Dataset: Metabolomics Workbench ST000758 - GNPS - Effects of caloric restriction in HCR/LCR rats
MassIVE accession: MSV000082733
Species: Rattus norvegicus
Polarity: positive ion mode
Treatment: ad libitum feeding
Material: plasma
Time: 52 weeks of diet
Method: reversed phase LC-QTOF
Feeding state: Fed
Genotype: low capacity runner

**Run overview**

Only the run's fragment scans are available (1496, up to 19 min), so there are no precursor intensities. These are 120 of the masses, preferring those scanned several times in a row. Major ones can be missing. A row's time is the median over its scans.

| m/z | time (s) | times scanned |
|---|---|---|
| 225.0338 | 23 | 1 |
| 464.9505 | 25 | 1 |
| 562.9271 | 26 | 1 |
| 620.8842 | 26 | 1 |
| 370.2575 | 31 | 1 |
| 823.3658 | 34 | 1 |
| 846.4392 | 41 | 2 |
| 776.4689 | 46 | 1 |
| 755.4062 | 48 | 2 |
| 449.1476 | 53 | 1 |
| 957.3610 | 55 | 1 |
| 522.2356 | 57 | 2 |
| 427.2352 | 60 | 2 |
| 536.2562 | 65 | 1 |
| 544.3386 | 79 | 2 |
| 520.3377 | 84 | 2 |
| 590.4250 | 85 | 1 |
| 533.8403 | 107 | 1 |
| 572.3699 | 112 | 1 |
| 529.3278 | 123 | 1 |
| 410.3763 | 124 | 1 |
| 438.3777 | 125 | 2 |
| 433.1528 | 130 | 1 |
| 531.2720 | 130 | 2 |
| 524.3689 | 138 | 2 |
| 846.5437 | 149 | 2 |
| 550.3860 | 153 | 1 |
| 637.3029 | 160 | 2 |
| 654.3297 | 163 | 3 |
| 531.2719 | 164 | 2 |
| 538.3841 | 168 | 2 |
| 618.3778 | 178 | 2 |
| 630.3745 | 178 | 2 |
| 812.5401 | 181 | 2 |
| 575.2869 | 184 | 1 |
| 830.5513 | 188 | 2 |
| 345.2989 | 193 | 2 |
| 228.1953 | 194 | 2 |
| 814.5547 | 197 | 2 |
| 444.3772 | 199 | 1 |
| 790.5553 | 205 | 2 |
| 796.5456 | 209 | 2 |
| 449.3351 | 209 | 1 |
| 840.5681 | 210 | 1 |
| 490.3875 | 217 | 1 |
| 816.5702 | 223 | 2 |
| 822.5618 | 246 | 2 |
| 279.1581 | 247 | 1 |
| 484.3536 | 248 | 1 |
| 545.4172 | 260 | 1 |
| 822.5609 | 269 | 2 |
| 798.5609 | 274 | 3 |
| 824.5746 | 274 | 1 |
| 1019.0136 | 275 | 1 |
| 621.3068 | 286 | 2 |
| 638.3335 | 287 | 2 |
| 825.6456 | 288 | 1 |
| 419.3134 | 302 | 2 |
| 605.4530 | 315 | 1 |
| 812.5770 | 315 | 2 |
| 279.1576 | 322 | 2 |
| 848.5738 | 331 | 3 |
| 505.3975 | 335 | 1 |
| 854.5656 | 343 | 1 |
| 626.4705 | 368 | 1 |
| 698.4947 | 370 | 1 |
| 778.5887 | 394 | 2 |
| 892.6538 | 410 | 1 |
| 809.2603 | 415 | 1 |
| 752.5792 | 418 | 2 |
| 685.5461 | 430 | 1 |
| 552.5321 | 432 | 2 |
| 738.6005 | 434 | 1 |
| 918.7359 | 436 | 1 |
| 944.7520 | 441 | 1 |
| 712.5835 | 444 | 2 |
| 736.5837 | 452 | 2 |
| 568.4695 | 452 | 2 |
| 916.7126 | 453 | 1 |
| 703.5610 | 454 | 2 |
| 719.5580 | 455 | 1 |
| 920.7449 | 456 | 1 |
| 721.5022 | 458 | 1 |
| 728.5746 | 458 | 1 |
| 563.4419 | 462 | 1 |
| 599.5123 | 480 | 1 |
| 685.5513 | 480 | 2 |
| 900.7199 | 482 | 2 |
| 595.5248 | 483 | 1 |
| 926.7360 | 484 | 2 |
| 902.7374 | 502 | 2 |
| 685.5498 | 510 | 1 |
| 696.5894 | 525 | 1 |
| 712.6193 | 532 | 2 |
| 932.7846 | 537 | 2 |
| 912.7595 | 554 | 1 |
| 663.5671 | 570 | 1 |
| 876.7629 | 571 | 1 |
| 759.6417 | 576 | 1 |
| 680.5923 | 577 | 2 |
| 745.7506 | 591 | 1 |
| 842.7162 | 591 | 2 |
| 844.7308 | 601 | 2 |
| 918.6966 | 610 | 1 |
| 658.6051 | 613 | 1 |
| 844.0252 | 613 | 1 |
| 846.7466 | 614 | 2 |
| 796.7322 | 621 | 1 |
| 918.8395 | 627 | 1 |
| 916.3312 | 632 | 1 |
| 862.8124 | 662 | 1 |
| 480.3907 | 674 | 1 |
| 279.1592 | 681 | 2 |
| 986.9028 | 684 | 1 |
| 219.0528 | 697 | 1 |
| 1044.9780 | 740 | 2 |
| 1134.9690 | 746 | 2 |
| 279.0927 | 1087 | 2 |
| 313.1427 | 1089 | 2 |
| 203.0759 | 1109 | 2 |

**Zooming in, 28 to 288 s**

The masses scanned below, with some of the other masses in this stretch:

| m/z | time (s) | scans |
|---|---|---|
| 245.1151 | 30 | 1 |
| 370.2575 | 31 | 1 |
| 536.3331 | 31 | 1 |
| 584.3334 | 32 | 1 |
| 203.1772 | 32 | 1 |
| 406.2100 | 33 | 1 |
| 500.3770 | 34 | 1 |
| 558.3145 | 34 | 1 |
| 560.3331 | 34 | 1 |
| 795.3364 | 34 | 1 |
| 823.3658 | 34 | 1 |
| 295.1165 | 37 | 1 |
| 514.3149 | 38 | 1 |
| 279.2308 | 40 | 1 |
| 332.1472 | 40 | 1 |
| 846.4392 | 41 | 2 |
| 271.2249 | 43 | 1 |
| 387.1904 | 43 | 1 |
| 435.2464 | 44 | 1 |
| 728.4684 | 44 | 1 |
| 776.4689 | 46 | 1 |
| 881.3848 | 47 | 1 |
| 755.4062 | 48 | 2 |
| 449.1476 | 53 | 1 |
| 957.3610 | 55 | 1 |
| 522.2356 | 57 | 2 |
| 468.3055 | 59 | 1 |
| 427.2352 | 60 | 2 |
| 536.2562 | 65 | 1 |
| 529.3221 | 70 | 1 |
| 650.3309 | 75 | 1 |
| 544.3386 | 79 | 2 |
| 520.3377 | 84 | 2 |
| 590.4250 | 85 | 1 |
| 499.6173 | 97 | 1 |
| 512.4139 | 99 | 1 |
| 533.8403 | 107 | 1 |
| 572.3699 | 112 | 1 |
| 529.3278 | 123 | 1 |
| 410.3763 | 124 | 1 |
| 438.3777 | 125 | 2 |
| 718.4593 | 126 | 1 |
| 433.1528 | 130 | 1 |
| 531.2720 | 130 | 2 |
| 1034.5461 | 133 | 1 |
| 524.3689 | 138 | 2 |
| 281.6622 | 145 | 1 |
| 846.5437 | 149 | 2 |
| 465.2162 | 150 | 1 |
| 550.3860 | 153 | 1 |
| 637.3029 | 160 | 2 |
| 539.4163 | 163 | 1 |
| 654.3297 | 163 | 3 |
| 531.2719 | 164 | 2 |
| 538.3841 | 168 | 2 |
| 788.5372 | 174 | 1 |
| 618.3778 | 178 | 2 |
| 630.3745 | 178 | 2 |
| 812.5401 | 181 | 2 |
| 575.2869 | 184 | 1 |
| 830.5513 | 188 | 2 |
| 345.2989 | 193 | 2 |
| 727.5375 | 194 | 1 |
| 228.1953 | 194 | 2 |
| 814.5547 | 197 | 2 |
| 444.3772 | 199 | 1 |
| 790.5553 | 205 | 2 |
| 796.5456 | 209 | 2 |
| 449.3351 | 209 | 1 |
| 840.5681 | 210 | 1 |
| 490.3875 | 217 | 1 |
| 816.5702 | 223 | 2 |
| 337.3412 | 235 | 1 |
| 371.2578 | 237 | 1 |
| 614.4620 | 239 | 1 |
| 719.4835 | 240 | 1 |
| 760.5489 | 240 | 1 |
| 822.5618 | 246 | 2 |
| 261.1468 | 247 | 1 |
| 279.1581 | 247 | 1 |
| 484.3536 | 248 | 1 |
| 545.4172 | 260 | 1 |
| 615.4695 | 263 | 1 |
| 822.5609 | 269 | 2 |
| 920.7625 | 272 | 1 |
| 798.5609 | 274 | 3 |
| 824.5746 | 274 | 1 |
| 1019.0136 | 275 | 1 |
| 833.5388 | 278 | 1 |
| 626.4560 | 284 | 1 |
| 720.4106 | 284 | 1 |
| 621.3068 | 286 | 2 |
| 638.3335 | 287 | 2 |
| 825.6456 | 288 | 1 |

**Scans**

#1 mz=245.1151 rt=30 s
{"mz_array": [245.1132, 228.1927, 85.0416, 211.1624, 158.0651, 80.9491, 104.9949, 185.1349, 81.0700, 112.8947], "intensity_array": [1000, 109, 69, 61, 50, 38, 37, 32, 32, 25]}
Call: Fragments with one fitting formula: 81.0700 C6H9+. Formula: undetermined. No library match.

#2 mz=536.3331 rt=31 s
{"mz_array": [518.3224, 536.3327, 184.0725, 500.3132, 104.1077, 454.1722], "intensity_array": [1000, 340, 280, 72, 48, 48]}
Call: Likely formula C26H50NO8P ([M+H]+, ion C26H51NO8P+). Likely class: Glycerophospholipids.
Peaks: 536.3327 = precursor; 518.3224 = C26H49NO7P+ (H2O lost); 500.3132 = C26H47NO6P+ (2 H2O lost); 184.0725 = C5H15NO4P+; 104.1077 = C5H14NO+

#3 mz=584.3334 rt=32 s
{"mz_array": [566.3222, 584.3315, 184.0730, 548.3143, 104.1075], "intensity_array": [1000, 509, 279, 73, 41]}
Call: Tentatively the lipid LPC 22:6;O (C30H50NO8P, [M+H]+).
Peaks: 584.3315 = precursor; 566.3222 = C30H49NO7P+ (H2O lost); 548.3143 = C30H47NO6P+ (2 H2O lost); 184.0730 = C5H15NO4P+; 104.1075 = C5H14NO+

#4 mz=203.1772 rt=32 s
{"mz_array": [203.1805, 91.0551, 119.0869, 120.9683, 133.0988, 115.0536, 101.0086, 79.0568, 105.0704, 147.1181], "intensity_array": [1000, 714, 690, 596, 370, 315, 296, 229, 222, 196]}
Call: Ion formula probably C15H23+. The call may need more than this one scan.

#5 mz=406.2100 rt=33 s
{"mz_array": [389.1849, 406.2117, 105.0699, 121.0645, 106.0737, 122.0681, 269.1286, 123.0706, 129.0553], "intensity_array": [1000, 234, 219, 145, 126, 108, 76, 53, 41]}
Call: Ion formula probably C22H30NO6+. The selected precursor is its M+2 isotope peak.

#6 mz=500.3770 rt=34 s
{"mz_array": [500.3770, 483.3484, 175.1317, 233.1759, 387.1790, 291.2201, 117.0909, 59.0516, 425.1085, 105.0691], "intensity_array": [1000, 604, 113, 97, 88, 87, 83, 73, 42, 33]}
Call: Composition C24H54NO9+; not identified further. This scan alone may not settle the call.

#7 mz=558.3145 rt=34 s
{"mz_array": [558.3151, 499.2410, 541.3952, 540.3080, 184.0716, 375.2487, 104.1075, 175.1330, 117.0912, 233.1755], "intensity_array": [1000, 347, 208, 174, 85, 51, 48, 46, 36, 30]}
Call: Comes out with scan 2, and the two masses fit one molecule, C26H50NO8P, as [M+H]+ there and [M+Na]+ here. That would make the ion C26H50NNaO8P+.
Peaks: 558.3151 = precursor; 540.3080 = C26H48NNaO7P+ (H2O lost); 499.2410 = C23H41NaO8P+ (C3H9N lost); 375.2487 = C21H36NaO4+; 233.1755 = C12H25O4+; 175.1330 = C9H19O3+; 117.0912 = C6H13O2+; 104.1075 = C5H14NO+

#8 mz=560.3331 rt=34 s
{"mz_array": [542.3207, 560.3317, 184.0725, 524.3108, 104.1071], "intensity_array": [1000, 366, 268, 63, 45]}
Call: Probably LPC 20:4;O, C28H50NO8P, as [M+H]+. This scan alone may not settle the call.
Peaks: 560.3317 = precursor; 542.3207 = C28H49NO7P+ (H2O lost); 524.3108 = C28H47NO6P+ (2 H2O lost); 184.0725 = C5H15NO4P+; 104.1071 = C5H14NO+

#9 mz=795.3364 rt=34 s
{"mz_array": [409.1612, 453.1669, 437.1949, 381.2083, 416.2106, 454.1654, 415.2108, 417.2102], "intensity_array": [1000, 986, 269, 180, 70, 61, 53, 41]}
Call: Ion formula probably C44H52NaO12+. This scan alone may not settle the call.
Peaks: 381.2083 = C24H29O4+

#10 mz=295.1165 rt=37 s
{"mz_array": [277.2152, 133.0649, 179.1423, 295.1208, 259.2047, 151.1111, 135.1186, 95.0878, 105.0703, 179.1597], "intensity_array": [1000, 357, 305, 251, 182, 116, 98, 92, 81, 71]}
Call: Ion formula probably C16H15N4O2+. The call may need more than this one scan. Much of the strong signal is not assigned to this ion.

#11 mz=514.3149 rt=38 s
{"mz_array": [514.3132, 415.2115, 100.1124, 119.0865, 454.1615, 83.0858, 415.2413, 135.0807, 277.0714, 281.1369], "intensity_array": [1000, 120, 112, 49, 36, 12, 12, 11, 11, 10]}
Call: Fragments with one fitting formula: 119.0865 C9H11+, 100.1124 C6H14N+, 83.0858 C6H11+. Ranked ion formulas (unconfirmed): C27H48NO6S+, score 0.15. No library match.

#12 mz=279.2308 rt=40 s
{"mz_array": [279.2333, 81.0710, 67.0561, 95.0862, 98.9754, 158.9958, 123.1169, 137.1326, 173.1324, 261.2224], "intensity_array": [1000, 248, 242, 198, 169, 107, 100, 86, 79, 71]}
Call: Tentatively the lipid FA 18:3 (C18H30O2, [M+H]+).
Peaks: 279.2333 = precursor; 261.2224 = C18H29O+ (H2O lost); 137.1326 = C10H17+; 123.1169 = C9H15+; 95.0862 = C7H11+; 81.0710 = C6H9+

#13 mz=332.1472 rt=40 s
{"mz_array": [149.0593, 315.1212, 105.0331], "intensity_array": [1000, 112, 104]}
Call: Likely Diethylene glycol dibenzoate, O=C(OCCOCCOC(=O)c1ccccc1)c1ccccc1 (C18H18O5, [M+NH4]+). Likely class: Benzene and substituted derivatives.
Chance of each structure for C18H18O5 [M+NH4]+: Diethylene glycol dibenzoate, O=C(OCCOCCOC(=O)c1ccccc1)c1ccccc1, p=87%; other, p=13%
Peaks: 315.1212 = C18H19O5+ (NH3 lost); 149.0593 = C9H9O2+ (*CCOC(=O)c1ccccc1); 105.0331 = C7H5O+ benzoyl

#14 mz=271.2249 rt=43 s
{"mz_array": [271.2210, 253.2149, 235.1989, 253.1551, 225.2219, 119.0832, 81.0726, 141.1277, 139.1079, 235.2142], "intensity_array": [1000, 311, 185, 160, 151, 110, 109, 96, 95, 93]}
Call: Mass differences fit H2O to 253.2149, CH2O2 to 225.2219. Formula: undetermined. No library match.

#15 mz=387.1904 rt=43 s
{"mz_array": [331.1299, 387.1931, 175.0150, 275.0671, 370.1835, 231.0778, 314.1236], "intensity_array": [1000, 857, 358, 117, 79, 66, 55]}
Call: Mass differences fit C4H8 to 331.1299. Ranked ion formulas (unconfirmed): C19H32O6P+, score 0.47; C21H27N2O5+, score 0.15; C24H28NaO3+, score 0.09. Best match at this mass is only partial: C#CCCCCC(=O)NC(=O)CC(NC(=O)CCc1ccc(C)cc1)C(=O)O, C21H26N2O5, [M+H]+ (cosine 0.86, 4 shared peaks).

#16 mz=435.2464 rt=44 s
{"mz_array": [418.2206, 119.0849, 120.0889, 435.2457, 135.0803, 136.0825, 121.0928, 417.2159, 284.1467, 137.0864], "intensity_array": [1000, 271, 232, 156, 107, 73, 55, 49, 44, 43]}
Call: Mass differences fit NH3 to 418.2206. Formula: undetermined. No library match.

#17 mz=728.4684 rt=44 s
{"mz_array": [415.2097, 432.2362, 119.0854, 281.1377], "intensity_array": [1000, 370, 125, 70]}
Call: Fragments with one fitting formula: 119.0854 C9H11+. Ranked ion formulas (unconfirmed): C42H66NO9+, score 0.10. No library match.

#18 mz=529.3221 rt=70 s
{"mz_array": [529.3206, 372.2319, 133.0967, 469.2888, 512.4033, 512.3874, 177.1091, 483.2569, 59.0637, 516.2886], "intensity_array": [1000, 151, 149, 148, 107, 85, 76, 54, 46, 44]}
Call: Formula: undetermined. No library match.

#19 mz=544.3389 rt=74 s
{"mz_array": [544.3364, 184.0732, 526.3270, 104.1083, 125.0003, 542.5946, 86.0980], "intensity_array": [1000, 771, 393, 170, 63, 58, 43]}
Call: Fragments are those of a lysophosphatidylcholine. Mass fits LPC 20:4, C28H50NO7P, as [M+H]+.
Peaks: 544.3364 = precursor; 526.3270 = C28H49NO6P+ (H2O lost); 184.0732 = C5H15NO4P+; 125.0003 = C2H6O4P+; 104.1083 = C5H14NO+

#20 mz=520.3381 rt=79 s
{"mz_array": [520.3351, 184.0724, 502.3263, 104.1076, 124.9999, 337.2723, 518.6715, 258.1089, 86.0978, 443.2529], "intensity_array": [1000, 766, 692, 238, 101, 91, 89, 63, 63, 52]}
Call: lysophosphatidylcholine; LPC 18:2; C26H50NO7P; [M+H]+.
Peaks: 520.3351 = precursor; 502.3263 = C26H49NO6P+ (H2O lost); 443.2529 = C23H40O6P+; 337.2723 = C21H37O3+; 258.1089 = C8H21NO6P+; 184.0724 = C5H15NO4P+; 124.9999 = C2H6O4P+; 104.1076 = C5H14NO+; 86.0978 = C5H12N+

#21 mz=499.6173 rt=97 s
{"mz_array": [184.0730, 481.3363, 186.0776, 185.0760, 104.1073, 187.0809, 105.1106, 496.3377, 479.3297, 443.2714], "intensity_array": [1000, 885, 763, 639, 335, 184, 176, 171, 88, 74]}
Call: Fragments with one fitting formula: 104.1073 C5H14NO+. Often a marker: 104.1073 (choline); isomers are possible. Formula: undetermined. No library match.

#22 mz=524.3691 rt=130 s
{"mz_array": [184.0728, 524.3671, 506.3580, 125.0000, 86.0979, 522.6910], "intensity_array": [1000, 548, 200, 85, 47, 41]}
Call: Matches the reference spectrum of LPC 18:0: C26H54NO7P, ion [M+H]+. Compound class: lysophosphatidylcholine.
Peaks: 524.3671 = precursor; 506.3580 = C26H53NO6P+ (H2O lost); 184.0728 = C5H15NO4P+; 125.0000 = C2H6O4P+

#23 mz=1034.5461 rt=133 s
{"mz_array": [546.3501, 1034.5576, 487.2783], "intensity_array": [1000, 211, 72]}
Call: Ion formula probably C50H84NO21+. Much of the strong signal is not assigned to this ion.

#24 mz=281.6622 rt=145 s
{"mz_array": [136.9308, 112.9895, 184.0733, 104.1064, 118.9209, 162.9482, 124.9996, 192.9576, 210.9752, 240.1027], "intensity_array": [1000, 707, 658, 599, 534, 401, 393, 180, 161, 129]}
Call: Formula: undetermined. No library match.

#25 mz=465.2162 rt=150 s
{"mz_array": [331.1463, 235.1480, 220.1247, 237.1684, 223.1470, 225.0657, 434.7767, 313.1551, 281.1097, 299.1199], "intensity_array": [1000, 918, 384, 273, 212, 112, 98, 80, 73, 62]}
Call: Ranked ion formulas (unconfirmed): C27H33N2O3S+, score 0.10. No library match.

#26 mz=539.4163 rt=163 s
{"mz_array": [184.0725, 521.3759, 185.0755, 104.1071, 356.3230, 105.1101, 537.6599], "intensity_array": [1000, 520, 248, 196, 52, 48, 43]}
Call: Ion formula probably C27H60N2O6P+.
Chance of each structure for C27H56NO6P [M+NH4]+: CCCCCCCCCCCCCCCCCCC(COP(=O)([O-])OCC[N+](C)(C)C)OC(C)=O, p=11%; other, p=89%
Peaks: 184.0725 = C5H15NO4P+; 104.1071 = C5H14NO+

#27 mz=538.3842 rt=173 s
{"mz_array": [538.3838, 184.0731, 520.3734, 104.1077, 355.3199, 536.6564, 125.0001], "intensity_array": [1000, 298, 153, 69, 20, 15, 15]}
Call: lysophosphatidylcholine; LPC 19:0; C27H56NO7P; [M+H]+.
Peaks: 538.3838 = precursor; 520.3734 = C27H55NO6P+ (H2O lost); 355.3199 = C22H43O3+; 184.0731 = C5H15NO4P+; 125.0001 = C2H6O4P+; 104.1077 = C5H14NO+

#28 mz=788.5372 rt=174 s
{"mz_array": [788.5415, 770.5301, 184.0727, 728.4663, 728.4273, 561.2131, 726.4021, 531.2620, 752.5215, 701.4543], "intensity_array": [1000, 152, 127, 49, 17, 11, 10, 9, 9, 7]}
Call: Ion formula probably C42H79NO10P+.
Peaks: 788.5415 = precursor; 770.5301 = C42H77NO9P+ (H2O lost); 752.5215 = C42H75NO8P+ (2 H2O lost); 184.0727 = C5H15NO4P+

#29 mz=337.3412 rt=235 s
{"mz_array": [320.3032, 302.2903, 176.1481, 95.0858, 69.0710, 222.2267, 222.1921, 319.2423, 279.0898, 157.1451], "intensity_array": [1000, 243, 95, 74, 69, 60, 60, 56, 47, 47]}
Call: Fragments with one fitting formula: 95.0858 C7H11+, 69.0710 C5H9+. Formula: undetermined. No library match.

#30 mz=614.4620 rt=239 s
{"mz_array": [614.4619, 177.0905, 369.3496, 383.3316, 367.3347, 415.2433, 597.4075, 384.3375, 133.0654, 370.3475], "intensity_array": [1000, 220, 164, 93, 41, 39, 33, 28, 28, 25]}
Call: Formula: undetermined. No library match.

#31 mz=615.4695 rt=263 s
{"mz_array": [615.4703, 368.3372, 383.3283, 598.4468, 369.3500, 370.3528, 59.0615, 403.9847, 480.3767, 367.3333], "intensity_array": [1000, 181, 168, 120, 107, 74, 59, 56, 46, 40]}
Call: Mass differences fit NH3 to 598.4468. Fragments with one fitting formula: 59.0615 C2H7N2+. Ranked ion formulas (unconfirmed): C37H63N2O5+, score 0.50. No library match.

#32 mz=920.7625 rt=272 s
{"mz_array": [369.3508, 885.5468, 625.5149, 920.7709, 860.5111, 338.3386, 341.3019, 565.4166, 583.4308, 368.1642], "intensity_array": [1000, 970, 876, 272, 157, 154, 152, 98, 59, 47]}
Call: Likely formula C59H98O6 ([M+NH4]+, ion C59H102NO6+). Likely class: Glycerolipids.
Peaks: 920.7709 = precursor; 625.5149 = C41H69O4+; 583.4308 = C37H59O5+; 369.3508 = C27H45+

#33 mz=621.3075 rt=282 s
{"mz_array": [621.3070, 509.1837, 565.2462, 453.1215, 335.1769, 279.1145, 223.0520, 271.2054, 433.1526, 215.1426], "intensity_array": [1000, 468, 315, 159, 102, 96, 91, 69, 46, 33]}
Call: Likely formula C33H50O7P2 ([M+H]+, ion C33H51O7P2+). Likely class: Benzene and substituted derivatives.
Peaks: 621.3070 = precursor; 565.2462 = C29H43O7P2+ (C4H8 lost); 509.1837 = C25H35O7P2+; 453.1215 = C21H27O7P2+; 433.1526 = C19H31O7P2+; 271.2054 = C19H27O+; 223.0520 = C11H12O3P+; 215.1426 = C15H19O+

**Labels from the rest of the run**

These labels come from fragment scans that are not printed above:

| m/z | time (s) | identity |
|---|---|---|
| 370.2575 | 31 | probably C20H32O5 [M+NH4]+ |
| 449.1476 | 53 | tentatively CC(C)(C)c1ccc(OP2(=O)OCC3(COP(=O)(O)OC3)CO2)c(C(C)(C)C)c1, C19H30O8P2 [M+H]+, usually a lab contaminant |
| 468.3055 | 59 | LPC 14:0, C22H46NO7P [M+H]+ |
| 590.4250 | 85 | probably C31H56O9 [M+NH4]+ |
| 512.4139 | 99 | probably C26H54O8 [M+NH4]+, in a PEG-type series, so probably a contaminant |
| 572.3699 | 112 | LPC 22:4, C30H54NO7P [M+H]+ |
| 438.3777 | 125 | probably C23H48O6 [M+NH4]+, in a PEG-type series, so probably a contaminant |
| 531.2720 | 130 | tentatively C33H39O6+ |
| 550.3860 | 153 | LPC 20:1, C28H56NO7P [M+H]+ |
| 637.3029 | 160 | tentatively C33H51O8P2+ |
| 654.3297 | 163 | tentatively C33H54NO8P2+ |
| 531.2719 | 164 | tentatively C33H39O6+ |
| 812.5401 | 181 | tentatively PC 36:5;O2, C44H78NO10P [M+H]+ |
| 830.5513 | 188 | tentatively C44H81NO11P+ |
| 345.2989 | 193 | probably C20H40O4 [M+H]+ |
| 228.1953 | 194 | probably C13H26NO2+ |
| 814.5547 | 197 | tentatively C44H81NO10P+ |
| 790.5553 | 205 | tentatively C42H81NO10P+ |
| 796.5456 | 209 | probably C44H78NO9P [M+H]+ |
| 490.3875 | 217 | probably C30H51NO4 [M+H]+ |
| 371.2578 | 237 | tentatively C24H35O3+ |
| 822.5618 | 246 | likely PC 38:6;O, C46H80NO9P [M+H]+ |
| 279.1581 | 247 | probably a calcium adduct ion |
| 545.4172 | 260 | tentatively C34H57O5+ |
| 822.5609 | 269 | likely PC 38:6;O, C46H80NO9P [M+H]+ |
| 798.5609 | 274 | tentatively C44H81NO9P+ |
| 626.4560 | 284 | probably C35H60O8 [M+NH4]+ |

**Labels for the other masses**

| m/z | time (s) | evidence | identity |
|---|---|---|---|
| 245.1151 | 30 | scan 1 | unknown |
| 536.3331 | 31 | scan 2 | probably C26H50NO8P [M+H]+ |
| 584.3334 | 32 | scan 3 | tentatively LPC 22:6;O, C30H50NO8P [M+H]+ |
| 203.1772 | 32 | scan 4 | tentatively C15H23+ |
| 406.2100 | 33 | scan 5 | perhaps an isotope peak of C22H30NO6+ |
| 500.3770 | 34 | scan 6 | probably C24H54NO9+ |
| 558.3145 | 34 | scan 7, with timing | probably [M+Na]+ of the molecule that gives 536.3331 (C26H50NO8P) |
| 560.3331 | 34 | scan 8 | likely LPC 20:4;O, C28H50NO8P [M+H]+ |
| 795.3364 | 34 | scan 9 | tentatively C44H52NaO12+ |
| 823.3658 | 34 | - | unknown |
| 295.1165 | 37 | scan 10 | tentatively C16H15N4O2+ (the spectrum may be mixed) |
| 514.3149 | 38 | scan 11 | unknown |
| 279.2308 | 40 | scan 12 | tentatively FA 18:3, C18H30O2 [M+H]+ |
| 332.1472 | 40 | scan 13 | likely Diethylene glycol dibenzoate, C18H18O5 [M+NH4]+, usually a lab contaminant |
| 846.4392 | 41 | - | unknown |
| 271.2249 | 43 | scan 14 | unknown |
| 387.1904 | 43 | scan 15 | unknown |
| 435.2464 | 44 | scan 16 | unknown |
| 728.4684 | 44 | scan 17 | unknown |
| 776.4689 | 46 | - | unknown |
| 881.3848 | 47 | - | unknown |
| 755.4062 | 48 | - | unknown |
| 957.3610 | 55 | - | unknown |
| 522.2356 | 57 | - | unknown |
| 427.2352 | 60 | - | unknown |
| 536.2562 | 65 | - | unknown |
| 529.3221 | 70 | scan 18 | unknown |
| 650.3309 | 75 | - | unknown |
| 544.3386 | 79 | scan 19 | LPC 20:4, C28H50NO7P [M+H]+ |
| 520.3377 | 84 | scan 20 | LPC 18:2, C26H50NO7P [M+H]+ |
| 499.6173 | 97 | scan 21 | unknown |
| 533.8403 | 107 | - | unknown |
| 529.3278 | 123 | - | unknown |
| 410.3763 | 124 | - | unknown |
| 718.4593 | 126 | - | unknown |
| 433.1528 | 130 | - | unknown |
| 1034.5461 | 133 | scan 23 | tentatively C50H84NO21+ (the spectrum may be mixed) |
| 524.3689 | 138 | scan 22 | putatively LPC 18:0, C26H54NO7P [M+H]+ |
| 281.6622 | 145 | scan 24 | unknown |
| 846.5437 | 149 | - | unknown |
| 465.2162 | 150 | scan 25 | unknown |
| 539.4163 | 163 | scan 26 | tentatively C27H60N2O6P+ |
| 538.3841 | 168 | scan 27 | LPC 19:0, C27H56NO7P [M+H]+ |
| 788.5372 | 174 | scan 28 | tentatively C42H79NO10P+ |
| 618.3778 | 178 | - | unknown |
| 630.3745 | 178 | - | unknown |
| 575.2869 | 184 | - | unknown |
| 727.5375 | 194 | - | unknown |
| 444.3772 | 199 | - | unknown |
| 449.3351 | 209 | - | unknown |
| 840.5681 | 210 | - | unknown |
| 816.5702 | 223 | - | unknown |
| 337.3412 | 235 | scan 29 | unknown |
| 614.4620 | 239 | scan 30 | unknown |
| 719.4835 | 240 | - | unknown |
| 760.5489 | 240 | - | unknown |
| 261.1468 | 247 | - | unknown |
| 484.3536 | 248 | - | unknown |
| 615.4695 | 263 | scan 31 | unknown |
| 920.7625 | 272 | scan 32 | probably C59H98O6 [M+NH4]+ |
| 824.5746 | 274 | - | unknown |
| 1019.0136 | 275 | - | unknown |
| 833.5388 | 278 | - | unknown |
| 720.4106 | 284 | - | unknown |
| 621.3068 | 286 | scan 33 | probably C33H50O7P2 [M+H]+ |
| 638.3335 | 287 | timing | probably [M+NH4]+ of the molecule that gives 621.3068 (C33H50O7P2) |
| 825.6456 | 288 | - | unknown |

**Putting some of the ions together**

- At 31 s, 2 masses probably come from one molecule, C26H50NO8P: 536.3331 [M+H]+ and 558.3145 [M+Na]+.
- At 286 s, 2 masses probably come from one molecule, C33H50O7P2: 621.3068 [M+H]+ and 638.3335 [M+NH4]+.